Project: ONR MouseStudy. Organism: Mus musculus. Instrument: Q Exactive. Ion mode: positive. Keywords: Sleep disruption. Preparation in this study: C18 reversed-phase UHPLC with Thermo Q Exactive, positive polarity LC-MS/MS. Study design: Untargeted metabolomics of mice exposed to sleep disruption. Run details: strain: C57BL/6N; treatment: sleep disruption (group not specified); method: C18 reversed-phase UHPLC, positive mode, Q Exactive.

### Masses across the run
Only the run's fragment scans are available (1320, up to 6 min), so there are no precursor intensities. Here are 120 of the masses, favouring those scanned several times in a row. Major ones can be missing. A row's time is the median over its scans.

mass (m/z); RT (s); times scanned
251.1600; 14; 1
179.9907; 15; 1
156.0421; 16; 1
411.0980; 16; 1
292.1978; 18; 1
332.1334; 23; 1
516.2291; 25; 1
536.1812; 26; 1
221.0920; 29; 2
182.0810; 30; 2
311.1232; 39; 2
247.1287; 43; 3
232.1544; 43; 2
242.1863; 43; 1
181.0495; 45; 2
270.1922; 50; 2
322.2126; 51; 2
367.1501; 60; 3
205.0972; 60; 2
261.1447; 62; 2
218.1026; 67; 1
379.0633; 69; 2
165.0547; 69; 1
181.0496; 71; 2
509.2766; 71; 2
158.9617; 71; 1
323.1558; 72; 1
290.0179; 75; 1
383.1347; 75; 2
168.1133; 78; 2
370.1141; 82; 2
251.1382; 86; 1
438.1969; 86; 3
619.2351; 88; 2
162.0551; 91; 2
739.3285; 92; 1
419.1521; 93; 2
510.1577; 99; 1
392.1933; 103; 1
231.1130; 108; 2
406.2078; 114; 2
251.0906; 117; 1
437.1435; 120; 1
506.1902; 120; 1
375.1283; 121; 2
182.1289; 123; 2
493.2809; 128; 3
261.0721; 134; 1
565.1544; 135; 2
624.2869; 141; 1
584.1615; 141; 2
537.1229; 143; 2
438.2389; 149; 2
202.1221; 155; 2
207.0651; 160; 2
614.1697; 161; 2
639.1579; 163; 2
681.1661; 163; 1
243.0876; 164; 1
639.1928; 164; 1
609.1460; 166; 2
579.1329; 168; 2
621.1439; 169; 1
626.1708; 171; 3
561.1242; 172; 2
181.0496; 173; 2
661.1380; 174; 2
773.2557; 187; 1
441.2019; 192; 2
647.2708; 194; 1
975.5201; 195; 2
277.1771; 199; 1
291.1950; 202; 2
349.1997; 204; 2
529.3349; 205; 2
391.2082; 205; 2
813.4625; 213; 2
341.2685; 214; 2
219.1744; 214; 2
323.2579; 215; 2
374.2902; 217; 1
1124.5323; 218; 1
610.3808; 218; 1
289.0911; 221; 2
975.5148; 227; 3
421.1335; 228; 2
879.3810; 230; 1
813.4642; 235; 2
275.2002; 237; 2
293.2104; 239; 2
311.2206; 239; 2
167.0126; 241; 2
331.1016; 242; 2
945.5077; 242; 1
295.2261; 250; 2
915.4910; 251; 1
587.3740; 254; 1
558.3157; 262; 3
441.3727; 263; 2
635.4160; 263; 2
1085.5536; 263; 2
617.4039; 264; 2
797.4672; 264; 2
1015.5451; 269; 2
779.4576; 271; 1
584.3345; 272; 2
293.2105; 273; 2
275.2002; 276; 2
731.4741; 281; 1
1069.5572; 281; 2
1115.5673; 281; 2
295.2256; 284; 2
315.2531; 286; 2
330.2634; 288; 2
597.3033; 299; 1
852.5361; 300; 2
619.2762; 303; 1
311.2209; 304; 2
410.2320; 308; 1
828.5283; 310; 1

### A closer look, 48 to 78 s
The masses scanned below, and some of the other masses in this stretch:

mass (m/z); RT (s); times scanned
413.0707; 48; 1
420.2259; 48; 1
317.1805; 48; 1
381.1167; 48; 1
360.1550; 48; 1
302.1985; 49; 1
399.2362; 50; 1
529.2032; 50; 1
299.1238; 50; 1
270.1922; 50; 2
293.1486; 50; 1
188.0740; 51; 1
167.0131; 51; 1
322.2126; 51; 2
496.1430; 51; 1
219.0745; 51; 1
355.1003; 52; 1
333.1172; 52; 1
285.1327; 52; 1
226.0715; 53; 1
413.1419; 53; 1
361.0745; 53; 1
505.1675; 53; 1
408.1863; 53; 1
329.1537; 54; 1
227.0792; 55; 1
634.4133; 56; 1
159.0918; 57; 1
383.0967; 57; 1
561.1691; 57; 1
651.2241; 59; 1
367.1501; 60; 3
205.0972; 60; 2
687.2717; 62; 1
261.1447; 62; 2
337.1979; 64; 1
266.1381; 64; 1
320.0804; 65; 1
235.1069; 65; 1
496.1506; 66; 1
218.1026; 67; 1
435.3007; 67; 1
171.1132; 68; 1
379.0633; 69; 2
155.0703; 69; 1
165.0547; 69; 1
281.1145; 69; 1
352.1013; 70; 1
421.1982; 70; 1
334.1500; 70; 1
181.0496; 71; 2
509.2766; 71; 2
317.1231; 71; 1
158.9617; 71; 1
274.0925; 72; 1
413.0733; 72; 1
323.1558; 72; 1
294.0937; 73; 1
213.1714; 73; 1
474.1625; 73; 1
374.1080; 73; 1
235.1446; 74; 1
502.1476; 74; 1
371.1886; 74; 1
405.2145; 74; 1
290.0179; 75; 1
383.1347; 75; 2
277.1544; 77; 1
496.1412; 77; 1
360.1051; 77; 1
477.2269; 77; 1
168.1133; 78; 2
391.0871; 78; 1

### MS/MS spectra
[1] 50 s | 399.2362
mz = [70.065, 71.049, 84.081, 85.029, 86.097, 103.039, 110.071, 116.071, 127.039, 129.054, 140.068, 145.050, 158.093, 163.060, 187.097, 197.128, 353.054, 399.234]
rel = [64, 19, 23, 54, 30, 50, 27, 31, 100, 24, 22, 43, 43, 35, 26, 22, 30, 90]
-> Best ion formula, uncertain: C17H31N6O5+.
Ranked candidates for C17H30N6O5 [M+H]+:
CC(C)CC(NC(=O)C1CCC(=O)N1)C(=O)NC(CCCN=C(N)N)C(=O)O: 0.10
Pyroglutamylisoleucylarginine, CCC(C)C(NC(=O)C1CCC(=O)N1)C(=O)NC(CCCN=C(N)N)C(=O)O: 0.04
not listed: 0.86
Assigned peaks:
70.065: C4H8N+
71.049: C4H7O+
84.081: C5H10N+
85.029: C4H5O2+
86.097: C5H12N+
103.039: C4H7O3+
110.071: C5H8N3+
116.071: C5H10NO2+
127.039: C6H7O3+
129.054: C6H9O3+
145.050: C6H9O4+
158.093: C6H12N3O2+
163.060: C6H11O5+
197.128: C10H17N2O2+
399.234: C17H31N6O5+ (precursor)

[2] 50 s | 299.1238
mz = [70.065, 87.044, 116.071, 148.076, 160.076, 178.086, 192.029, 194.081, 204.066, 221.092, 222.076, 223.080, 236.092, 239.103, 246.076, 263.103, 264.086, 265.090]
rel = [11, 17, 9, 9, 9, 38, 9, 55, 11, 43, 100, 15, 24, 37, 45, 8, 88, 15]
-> The ion is C13H19N2O6+. A better scan would help confirm this.
Assigned peaks:
70.065: C4H8N+
87.044: C4H7O2+
116.071: C5H10NO2+ (C8H9NO4 lost)
148.076: C9H10NO+ (C4H9NO5 lost)
160.076: C10H10NO+ (C3H9NO5 lost)
178.086: C10H12NO2+ (C3H7NO4 lost)
194.081: C10H12NO3+ (C3H7NO3 lost)
204.066: C11H10NO3+
221.092: C11H13N2O3+ (C2H6O3 lost)
222.076: C11H12NO4+ (C2H7NO2 lost)
236.092: C12H14NO4+ (CH5NO2 lost)
239.103: C11H15N2O4+ (C2H4O2 lost)
246.076: C13H12NO4+ (2 H2O + NH3 lost)
263.103: C13H15N2O4+ (2 H2O lost)
264.086: C13H14NO5+ (H2O + NH3 lost)

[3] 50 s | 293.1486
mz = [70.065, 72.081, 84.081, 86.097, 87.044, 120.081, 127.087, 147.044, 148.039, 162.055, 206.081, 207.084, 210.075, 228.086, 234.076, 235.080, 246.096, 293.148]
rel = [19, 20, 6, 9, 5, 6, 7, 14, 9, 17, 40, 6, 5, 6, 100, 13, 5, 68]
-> Best ion formula, uncertain: C15H21N2O4+. A better scan would help confirm this.
Assigned peaks:
70.065: C4H8N+
72.081: C4H10N+
84.081: C5H10N+
86.097: C5H12N+
87.044: C4H7O2+
120.081: C8H10N+ (C7H11NO4 lost)
127.087: C6H11N2O+ (C9H10O3 lost)
147.044: C9H7O2+ (C6H14N2O2 lost)
148.039: C8H6NO2+ (C7H15NO2 lost)
162.055: C9H8NO2+ (C6H13NO2 lost)
206.081: C11H12NO3+ (C4H9NO lost)
210.075: C10H12NO4+ (C5H9N lost)
234.076: C12H12NO4+ (C3H9N lost)
293.148: C15H21N2O4+ (precursor)

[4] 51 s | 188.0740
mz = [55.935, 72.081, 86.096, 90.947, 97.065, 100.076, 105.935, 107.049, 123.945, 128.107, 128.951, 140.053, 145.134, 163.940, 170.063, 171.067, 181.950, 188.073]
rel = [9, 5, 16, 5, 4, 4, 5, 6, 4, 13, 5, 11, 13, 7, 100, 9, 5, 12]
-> Likely formula C8H13NO2S ([M+H]+, ion C8H14NO2S+).
Assigned peaks:
72.081: C4H10N+ (C4H4O2S lost)
86.096: C5H12N+ (C3H2O2S lost)
97.065: C6H9O+ (C2H5NOS lost)
107.049: C7H7O+
128.107: C7H14NO+ (COS lost)
140.053: C7H10NS+ (CH4O2 lost)
170.063: C8H12NOS+ (H2O lost)
188.073: C8H14NO2S+ (precursor)

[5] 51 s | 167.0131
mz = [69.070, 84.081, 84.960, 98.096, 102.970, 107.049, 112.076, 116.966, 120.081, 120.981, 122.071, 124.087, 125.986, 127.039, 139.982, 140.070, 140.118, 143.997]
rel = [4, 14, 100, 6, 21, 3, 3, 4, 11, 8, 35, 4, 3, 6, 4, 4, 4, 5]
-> Likely calcium adduct ion: CaC5H7N2O2+. A better scan would help confirm this.

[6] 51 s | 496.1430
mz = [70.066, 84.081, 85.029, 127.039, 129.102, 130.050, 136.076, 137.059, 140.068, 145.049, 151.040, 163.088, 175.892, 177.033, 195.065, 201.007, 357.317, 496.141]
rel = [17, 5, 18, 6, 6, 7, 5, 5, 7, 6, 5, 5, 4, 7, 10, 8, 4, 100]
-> Likely formula C20H27NO12 ([M+Na]+, ion C20H27NNaO12+). Another ion of the same compound would help confirm this.
Assigned peaks:
70.066: C4H8N+
84.081: C5H10N+
85.029: C4H5O2+
127.039: C6H7O3+
130.050: C5H8NO3+
136.076: C8H10NO+
137.059: C8H9O2+
140.068: C5H11NNaO2+
145.049: C6H9O4+
151.040: C8H7O3+
195.065: C10H11O4+
496.141: C20H27NNaO12+ (precursor)

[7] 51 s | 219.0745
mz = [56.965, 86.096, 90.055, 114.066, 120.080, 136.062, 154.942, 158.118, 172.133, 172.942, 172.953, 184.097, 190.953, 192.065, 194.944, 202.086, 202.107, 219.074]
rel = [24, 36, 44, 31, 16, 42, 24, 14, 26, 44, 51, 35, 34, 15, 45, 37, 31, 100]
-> Best ion formula, uncertain: C9H12N2NaO3+. Another ion of the same compound would help confirm this.

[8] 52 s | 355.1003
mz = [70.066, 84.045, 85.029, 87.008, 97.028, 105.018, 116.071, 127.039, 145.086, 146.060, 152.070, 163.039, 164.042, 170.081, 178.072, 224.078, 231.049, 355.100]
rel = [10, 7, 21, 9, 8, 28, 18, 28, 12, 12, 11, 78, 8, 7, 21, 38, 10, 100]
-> Low-mass fragments fit 127.039 C6H7O3+, 116.071 C5H10NO2+, 105.018 C3H5O4+, 87.008 C3H3O3+, 85.029 C4H5O2+, 84.045 C4H6NO+, 70.066 C4H8N+. Tentative formulas, best first: C10H20N4O8P+ 0.10.

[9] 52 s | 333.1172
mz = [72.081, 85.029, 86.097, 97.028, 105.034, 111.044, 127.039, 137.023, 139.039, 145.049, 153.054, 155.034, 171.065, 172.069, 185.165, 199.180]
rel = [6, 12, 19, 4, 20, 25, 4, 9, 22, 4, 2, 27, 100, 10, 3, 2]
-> Neutral losses: C6H10O5 to 171.065. Low-mass fragments fit 86.097 C5H12N+, 85.029 C4H5O2+, 72.081 C4H10N+. Often a marker: 86.097 (leucine or isoleucine immonium); isomers are possible.

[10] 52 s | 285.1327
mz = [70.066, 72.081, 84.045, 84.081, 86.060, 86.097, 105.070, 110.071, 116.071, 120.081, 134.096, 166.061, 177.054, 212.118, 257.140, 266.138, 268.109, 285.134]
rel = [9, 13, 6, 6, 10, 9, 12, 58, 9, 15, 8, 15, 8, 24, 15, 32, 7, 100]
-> Tentatively CYCLO(-HIS-PHE), O=C1NC(Cc2cnc[nH]2)C(=O)NC1Cc1ccccc1 or a related isomer (C15H16N4O2, [M+H]+).
Assigned peaks:
70.066: C4H8N+
72.081: C4H10N+
84.045: C4H6NO+
84.081: C5H10N+
86.060: C4H8NO+ (C11H9N3O lost)
86.097: C5H12N+ (C10H5N3O2 lost)
105.070: C8H9+ (C7H8N4O2 lost)
110.071: C5H8N3+ (C10H9NO2 lost)
116.071: C5H10NO2+ (C10H7N3 lost)
120.081: C8H10N+ (C7H7N3O2 lost)
134.096: C9H12N+ (C6H5N3O2 lost)
166.061: C7H8N3O2+ (C8H9N lost)
177.054: C8H7N3O2+•
212.118: C13H14N3+ (C2H3NO2 lost)
257.140: C14H17N4O+ (CO lost)
268.109: C15H14N3O2+ (NH3 lost)
285.134: C15H17N4O2+ (precursor)

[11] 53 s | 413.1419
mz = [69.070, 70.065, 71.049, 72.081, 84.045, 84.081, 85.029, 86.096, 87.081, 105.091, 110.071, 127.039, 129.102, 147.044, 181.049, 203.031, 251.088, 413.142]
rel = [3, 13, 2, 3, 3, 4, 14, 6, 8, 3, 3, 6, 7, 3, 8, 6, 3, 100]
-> Neutral losses: C6H10O5 to 251.088. Low-mass fragments fit 110.071 C5H8N3+, 105.091 C5H13O2+, 86.096 C5H12N+, 85.029 C4H5O2+, 84.081 C5H10N+, 84.045 C4H6NO+, 72.081 C4H10N+, 70.065 C4H8N+, 69.070 C5H9+. Often a marker: 110.071 (histidine immonium), 86.096 (leucine or isoleucine immonium), 84.081 (lysine or pipecolate immonium); isomers are possible. Tentative formulas, best first: C15H21N6O8+ 0.15.

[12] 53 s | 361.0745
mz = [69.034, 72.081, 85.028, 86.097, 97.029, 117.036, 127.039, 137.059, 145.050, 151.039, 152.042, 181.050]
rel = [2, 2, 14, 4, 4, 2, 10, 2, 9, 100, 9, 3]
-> Best ion formula, uncertain: C13H14N4NaO7+. Another ion of the same compound would help confirm this.
Assigned peaks:
85.028: C4H5O2+
127.039: C6H7O3+
145.050: C6H9O4+
151.039: C8H7O3+

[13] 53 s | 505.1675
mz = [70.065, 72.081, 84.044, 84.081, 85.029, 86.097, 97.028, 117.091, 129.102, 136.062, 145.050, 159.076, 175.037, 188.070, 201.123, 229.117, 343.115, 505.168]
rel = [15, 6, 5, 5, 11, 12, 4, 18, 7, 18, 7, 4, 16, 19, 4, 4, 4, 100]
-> Neutral losses: C6H10O5 to 343.115. Low-mass fragments fit 159.076 C6H11N2O3+, 86.097 C5H12N+, 85.029 C4H5O2+, 84.081 C5H10N+, 84.044 C4H6NO+, 72.081 C4H10N+, 70.065 C4H8N+. Often a marker: 86.097 (leucine or isoleucine immonium), 84.081 (lysine or pipecolate immonium), 84.044 (glutamate or glutamine fragment); isomers are possible.

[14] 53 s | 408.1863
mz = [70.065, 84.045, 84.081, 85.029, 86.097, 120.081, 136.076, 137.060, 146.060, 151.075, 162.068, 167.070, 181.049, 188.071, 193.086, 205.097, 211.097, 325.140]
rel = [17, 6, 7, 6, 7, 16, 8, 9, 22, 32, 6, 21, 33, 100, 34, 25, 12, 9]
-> Best ion formula, uncertain: C17H30NO10+. A better scan would help confirm this.
Assigned peaks:
85.029: C4H5O2+
137.060: C8H9O2+
151.075: C9H11O2+
167.070: C9H11O3+
181.049: C9H9O4+
188.071: C11H10NO2+
193.086: C11H13O3+
211.097: C11H15O4+ (C6H15NO6 lost)

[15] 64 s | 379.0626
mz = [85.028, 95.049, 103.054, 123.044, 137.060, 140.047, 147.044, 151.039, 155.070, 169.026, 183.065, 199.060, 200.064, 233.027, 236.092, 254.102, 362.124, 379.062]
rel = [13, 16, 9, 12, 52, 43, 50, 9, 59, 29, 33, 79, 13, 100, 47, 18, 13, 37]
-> Likely Coumaroyl + C6H9O8, O=C(C=Cc1ccc(O)cc1)OC(C(=O)O)C(O)C(O)C(O)C(=O)O (C15H16O10, [M+Na]+).
Ranked candidates for C15H16O10 [M+Na]+:
Coumaroyl + C6H9O8, O=C(C=Cc1ccc(O)cc1)OC(C(=O)O)C(O)C(O)C(O)C(=O)O: 0.76
not listed: 0.24
Assigned peaks:
85.028: C4H5O2+
95.049: C6H7O+ (*c1ccc(O)cc1)
103.054: C8H7+
123.044: C7H7O2+
137.060: C8H9O2+
140.047: C7H8O3+•
147.044: C9H7O2+ coumaroyl acylium
151.039: C8H7O3+
155.070: C8H11O3+
169.026: C9H6NaO2+
183.065: C9H11O4+ (C6H5NaO6 lost)
199.060: C9H11O5+ (C6H5NaO5 lost)
233.027: C6H10NaO8+ (C9H6O2 lost)
379.062: C15H16NaO10+ (precursor)

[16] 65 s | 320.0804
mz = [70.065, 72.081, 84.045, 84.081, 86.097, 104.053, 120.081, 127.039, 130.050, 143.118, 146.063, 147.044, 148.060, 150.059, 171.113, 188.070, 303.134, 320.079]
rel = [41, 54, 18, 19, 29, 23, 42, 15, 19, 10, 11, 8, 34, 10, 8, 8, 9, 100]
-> Low-mass fragments fit 130.050 C5H8NO3+, 127.039 C6H7O3+, 120.081 C8H10N+, 86.097 C5H12N+, 84.081 C5H10N+, 84.045 C4H6NO+, 72.081 C4H10N+, 70.065 C4H8N+. Often a marker: 120.081 (phenylalanine immonium), 86.097 (leucine or isoleucine immonium), 84.081 (lysine or pipecolate immonium); isomers are possible. Tentative formulas, best first: C12H18NO7S+ 0.22.

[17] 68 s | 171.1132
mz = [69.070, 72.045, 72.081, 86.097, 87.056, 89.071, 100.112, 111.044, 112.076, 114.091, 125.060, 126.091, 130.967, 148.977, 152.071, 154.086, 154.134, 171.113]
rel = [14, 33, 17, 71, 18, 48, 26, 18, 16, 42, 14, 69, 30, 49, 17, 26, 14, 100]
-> Likely formula C8H14N2O2 ([M+H]+, ion C8H15N2O2+).
Ranked candidates for C8H14N2O2 [M+H]+:
3-(2-methylpropyl)piperazine-2,5-dione, CC(C)CC1NC(=O)CNC1=O: 0.07
CCC(C)C1NC(=O)CNC1=O: 0.03
not listed: 0.90
Assigned peaks:
69.070: C5H9+ (C3H6N2O2 lost)
72.045: C3H6NO+ (C5H9NO lost)
72.081: C4H10N+ (C4H5NO2 lost)
86.097: C5H12N+ (C3H3NO2 lost)
87.056: C3H7N2O+ (C5H8O lost)
89.071: C3H9N2O+ (C5H6O lost)
100.112: C6H14N+ (C2HNO2 lost)
111.044: C6H7O2+ (C2H8N2 lost)
112.076: C6H10NO+ (C2H5NO lost)
114.091: C6H12NO+ (C2H3NO lost)
125.060: C7H9O2+ (CH6N2 lost)
126.091: C7H12NO+ (CH3NO lost)
154.086: C8H12NO2+ (NH3 lost)
171.113: C8H15N2O2+ (precursor)

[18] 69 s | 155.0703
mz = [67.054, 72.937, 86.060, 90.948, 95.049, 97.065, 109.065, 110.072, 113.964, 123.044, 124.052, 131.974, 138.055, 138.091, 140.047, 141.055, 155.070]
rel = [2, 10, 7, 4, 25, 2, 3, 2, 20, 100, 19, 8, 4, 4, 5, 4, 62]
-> The ion is C8H11O3+. Likely class: Phenols.
Assigned peaks:
95.049: C6H7O+ (C2H4O2 lost)
123.044: C7H7O2+ (CH4O lost)
124.052: C7H8O2+•
155.070: C8H11O3+ (precursor)

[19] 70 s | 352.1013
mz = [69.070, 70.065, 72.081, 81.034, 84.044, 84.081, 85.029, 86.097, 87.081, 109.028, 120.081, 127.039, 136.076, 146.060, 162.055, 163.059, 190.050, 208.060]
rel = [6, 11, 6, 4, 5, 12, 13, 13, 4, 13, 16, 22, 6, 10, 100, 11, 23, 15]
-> The ion is C16H18NO8+.
Assigned peaks:
69.070: C5H9+
70.065: C4H8N+
72.081: C4H10N+
81.034: C5H5O+
84.044: C4H6NO+
84.081: C5H10N+
85.029: C4H5O2+
86.097: C5H12N+
87.081: C5H11O+
109.028: C6H5O2+
120.081: C8H10N+
127.039: C6H7O3+
136.076: C8H10NO+
146.060: C9H8NO+
162.055: C9H8NO2+ (C7H10O6 lost)
190.050: C10H8NO3+ (C6H10O5 lost)
208.060: C10H10NO4+ (C6H8O4 lost)

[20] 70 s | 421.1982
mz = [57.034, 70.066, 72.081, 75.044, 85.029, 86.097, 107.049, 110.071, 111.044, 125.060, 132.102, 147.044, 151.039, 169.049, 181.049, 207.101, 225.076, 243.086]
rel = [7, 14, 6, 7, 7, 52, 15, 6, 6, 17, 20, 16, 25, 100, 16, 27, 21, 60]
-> Tentative formulas, best first: C22H30KN4O2+ 0.53. Top candidate: [M+K]+ of C22H30N4O2. Under C22H30KN4O2+: assigned product ions: 243.086 C12H11N4O2+, 225.076 C7H14KN4O2+, 207.101 C8H16KN4+, 181.049 C5H10KN4O+, 169.049 C4H10KN4O+, 151.039 C4H8KN4+, 147.044 C9H7O2+, 132.102 C6H14NO2+, 125.060 C7H9O2+, 111.044 C6H7O2+, 110.071 C5H8N3+, 107.049 C7H7O+, 86.097 C5H12N+, 85.029 C4H5O2+, 75.044 C3H7O2+, 72.081 C4H10N+, 70.066 C4H8N+, 57.034 C3H5O+.

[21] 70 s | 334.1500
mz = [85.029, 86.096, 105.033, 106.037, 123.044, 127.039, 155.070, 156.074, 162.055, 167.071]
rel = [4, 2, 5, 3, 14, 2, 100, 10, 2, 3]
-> Likely formula C14H20O8 ([M+NH4]+, ion C14H24NO8+). Likely class: Organooxygen compounds.
Assigned peaks:
105.033: C7H5O+
123.044: C7H7O2+
155.070: C8H11O3+ (C6H13NO5 lost)

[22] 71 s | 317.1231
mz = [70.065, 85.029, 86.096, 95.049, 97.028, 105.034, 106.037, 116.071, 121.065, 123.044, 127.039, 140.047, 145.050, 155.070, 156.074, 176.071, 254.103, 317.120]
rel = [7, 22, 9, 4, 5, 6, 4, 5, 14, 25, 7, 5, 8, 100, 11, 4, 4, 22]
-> Comes out with scan 21, and together they fit one molecule, C14H20O8, as [M+NH4]+ there and [M+H]+ here. The ion is then C14H21O8+.
Assigned peaks:
85.029: C4H5O2+
95.049: C6H7O+
97.028: C5H5O2+
105.034: C7H5O+
121.065: C8H9O+ (C6H12O7 lost)
123.044: C7H7O2+ (C7H14O6 lost)
127.039: C6H7O3+ (C8H14O5 lost)
145.050: C6H9O4+ (C8H12O4 lost)
155.070: C8H11O3+ (C6H10O5 lost)
317.120: C14H21O8+ (precursor)

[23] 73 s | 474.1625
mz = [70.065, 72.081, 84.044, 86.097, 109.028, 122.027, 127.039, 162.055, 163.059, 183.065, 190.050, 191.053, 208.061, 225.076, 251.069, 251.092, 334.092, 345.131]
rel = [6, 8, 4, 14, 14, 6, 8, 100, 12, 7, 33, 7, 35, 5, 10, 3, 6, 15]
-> Low-mass fragments fit 86.097 C5H12N+, 72.081 C4H10N+, 70.065 C4H8N+.

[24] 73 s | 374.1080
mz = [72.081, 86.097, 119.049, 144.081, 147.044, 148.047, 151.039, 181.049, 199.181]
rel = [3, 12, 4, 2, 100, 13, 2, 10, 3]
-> Elutes with scan 15, and the two masses fit one molecule, C15H16O10, as [M+Na]+ there and [M+NH4]+ here. So this ion is probably C15H20NO10+.
Assigned peaks:
119.049: C8H7O+
147.044: C9H7O2+
181.049: C9H9O4+ (C6H11NO6 lost)

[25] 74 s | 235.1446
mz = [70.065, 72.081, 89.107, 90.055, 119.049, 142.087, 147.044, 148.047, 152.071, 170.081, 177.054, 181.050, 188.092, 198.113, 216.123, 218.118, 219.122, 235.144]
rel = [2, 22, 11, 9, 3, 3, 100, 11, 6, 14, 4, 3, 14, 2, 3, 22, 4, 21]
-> Likely Coumaroyl putrescin, NCCCCNC(=O)C=Cc1ccc(O)cc1 (C13H18N2O2, [M+H]+). Likely class: Cinnamic acids and derivatives.
Ranked candidates for C13H18N2O2 [M+H]+:
Coumaroyl putrescin, NCCCCNC(=O)C=Cc1ccc(O)cc1: 0.85
not listed: 0.15
Assigned peaks:
72.081: C4H10N+ (*CCCCN)
89.107: C4H13N2+ (*NCCCCN)
90.055: C3H8NO2+ (C10H11N lost)
147.044: C9H7O2+ coumaroyl acylium
152.071: C8H10NO2+ (C5H9N lost)
218.118: C13H16NO2+ (NH3 lost)
235.144: C13H19N2O2+ (precursor)

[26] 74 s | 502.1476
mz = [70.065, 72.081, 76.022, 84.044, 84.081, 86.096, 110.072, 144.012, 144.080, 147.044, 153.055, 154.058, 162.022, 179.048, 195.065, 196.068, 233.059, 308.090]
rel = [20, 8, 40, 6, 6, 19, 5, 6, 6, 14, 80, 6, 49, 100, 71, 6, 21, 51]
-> Likely formula C20H27N3O10S ([M+H]+, ion C20H28N3O10S+). Likely class: Carboxylic acids and derivatives.
Assigned peaks:
70.065: C4H8N+
72.081: C4H10N+
76.022: C2H6NS+
84.044: C4H6NO+
84.081: C5H10N+
86.096: C5H12N+
110.072: C5H8N3+
144.012: C5H6NO2S+
144.080: C10H10N+
147.044: C9H7O2+
153.055: C8H9O3+
162.022: C5H8NO3S+
195.065: C10H11O4+

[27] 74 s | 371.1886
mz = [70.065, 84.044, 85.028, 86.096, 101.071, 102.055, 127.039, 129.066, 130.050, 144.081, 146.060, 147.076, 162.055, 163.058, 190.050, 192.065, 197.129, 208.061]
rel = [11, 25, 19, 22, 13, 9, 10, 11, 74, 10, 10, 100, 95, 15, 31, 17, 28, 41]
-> Low-mass fragments fit 147.076 C5H11N2O3+, 144.081 C10H10N+, 130.050 C5H8NO3+, 129.066 C5H9N2O2+, 102.055 C4H8NO2+, 101.071 C4H9N2O+, 86.096 C5H12N+, 85.028 C4H5O2+, 84.044 C4H6NO+, 70.065 C4H8N+. Often a marker: 86.096 (leucine or isoleucine immonium), 84.044 (glutamate or glutamine fragment); isomers are possible.

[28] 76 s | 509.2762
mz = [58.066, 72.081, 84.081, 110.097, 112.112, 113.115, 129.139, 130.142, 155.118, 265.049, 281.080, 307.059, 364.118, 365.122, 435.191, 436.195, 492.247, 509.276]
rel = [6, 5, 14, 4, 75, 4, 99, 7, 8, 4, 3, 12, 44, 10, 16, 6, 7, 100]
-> Likely formula C28H36N4O5 ([M+H]+, ion C28H37N4O5+).
Assigned peaks:
58.066: C3H8N+
72.081: C4H10N+
84.081: C5H10N+
112.112: C7H14N+
129.139: C7H17N2+
155.118: C8H15N2O+
307.059: C18H11O5+
364.118: C21H18NO5+ (C7H19N3 lost)
435.191: C25H27N2O5+ (C3H10N2 lost)
492.247: C28H34N3O5+ (NH3 lost)
509.276: C28H37N4O5+ (precursor)

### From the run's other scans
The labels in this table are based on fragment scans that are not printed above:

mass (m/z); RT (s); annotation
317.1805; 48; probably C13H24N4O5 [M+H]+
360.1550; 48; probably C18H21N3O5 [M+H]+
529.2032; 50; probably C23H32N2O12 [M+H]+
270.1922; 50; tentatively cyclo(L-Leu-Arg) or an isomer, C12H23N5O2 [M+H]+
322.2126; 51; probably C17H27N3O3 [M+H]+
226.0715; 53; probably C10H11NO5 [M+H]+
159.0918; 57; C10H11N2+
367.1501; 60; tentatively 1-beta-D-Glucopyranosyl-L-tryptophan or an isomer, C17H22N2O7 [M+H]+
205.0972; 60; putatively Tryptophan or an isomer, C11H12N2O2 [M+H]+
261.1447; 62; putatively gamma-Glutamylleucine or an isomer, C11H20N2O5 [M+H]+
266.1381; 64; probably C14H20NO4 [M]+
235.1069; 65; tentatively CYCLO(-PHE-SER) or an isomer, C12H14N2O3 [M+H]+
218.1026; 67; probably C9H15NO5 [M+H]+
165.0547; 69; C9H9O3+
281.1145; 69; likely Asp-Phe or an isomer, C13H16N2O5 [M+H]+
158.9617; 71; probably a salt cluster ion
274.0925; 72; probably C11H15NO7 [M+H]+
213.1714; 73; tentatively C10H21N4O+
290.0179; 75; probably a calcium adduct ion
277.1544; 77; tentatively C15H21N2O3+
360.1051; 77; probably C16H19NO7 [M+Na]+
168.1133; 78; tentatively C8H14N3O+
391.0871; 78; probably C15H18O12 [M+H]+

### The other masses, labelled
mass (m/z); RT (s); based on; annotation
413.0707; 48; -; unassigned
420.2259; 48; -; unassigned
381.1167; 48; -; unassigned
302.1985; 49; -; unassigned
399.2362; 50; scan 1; tentatively C17H31N6O5+
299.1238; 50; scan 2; probably C13H19N2O6+
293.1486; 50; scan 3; tentatively C15H21N2O4+
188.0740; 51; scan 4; probably C8H13NO2S [M+H]+
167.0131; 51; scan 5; probably a calcium adduct ion
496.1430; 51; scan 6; probably C20H27NO12 [M+Na]+
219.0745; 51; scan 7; tentatively C9H12N2NaO3+
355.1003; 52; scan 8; unassigned
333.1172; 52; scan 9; unassigned
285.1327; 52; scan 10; tentatively CYCLO(-HIS-PHE) or an isomer, C15H16N4O2 [M+H]+
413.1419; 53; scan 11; unassigned
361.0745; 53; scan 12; tentatively C13H14N4NaO7+
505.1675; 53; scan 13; unassigned
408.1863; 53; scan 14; tentatively C17H30NO10+
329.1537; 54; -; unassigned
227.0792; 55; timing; probably [M+Na]+ of the molecule that gives 205.0972 (putatively Tryptophan or an isomer)
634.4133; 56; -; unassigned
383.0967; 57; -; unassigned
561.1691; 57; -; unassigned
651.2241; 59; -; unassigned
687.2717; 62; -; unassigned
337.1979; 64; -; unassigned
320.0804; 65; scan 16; unassigned
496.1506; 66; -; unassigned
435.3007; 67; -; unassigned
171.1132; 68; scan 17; probably C8H14N2O2 [M+H]+
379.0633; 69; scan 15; likely Coumaroyl + C6H9O8, C15H16O10 [M+Na]+
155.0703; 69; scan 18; C8H11O3+
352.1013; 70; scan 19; C16H18NO8+
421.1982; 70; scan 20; unassigned
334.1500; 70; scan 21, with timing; probably [M+NH4]+ of the molecule that gives 317.1231 (C14H20O8)
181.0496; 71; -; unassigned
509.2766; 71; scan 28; probably C28H36N4O5 [M+H]+
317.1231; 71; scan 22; probably C14H20O8 [M+H]+
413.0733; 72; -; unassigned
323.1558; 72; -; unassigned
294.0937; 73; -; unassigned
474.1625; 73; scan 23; unassigned
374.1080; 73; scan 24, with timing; probably [M+NH4]+ of the molecule that gives 379.0633 (likely Coumaroyl + C6H9O8)
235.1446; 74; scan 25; likely Coumaroyl putrescin, C13H18N2O2 [M+H]+
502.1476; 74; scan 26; probably C20H27N3O10S [M+H]+
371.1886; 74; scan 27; unassigned
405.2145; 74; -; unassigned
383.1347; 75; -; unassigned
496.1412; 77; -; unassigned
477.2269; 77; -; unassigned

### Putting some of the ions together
- At 60 s, 2 masses probably come from one molecule, putatively Tryptophan or an isomer (C11H12N2O2): 205.0972 [M+H]+ and 227.0792 [M+Na]+.
- At 69 s, 2 masses probably come from one molecule, likely Coumaroyl + C6H9O8 (C15H16O10): 379.0633 [M+Na]+ and 374.1080 [M+NH4]+.
- At 71 s, 2 masses probably come from one molecule, C14H20O8: 317.1231 [M+H]+ and 334.1500 [M+NH4]+.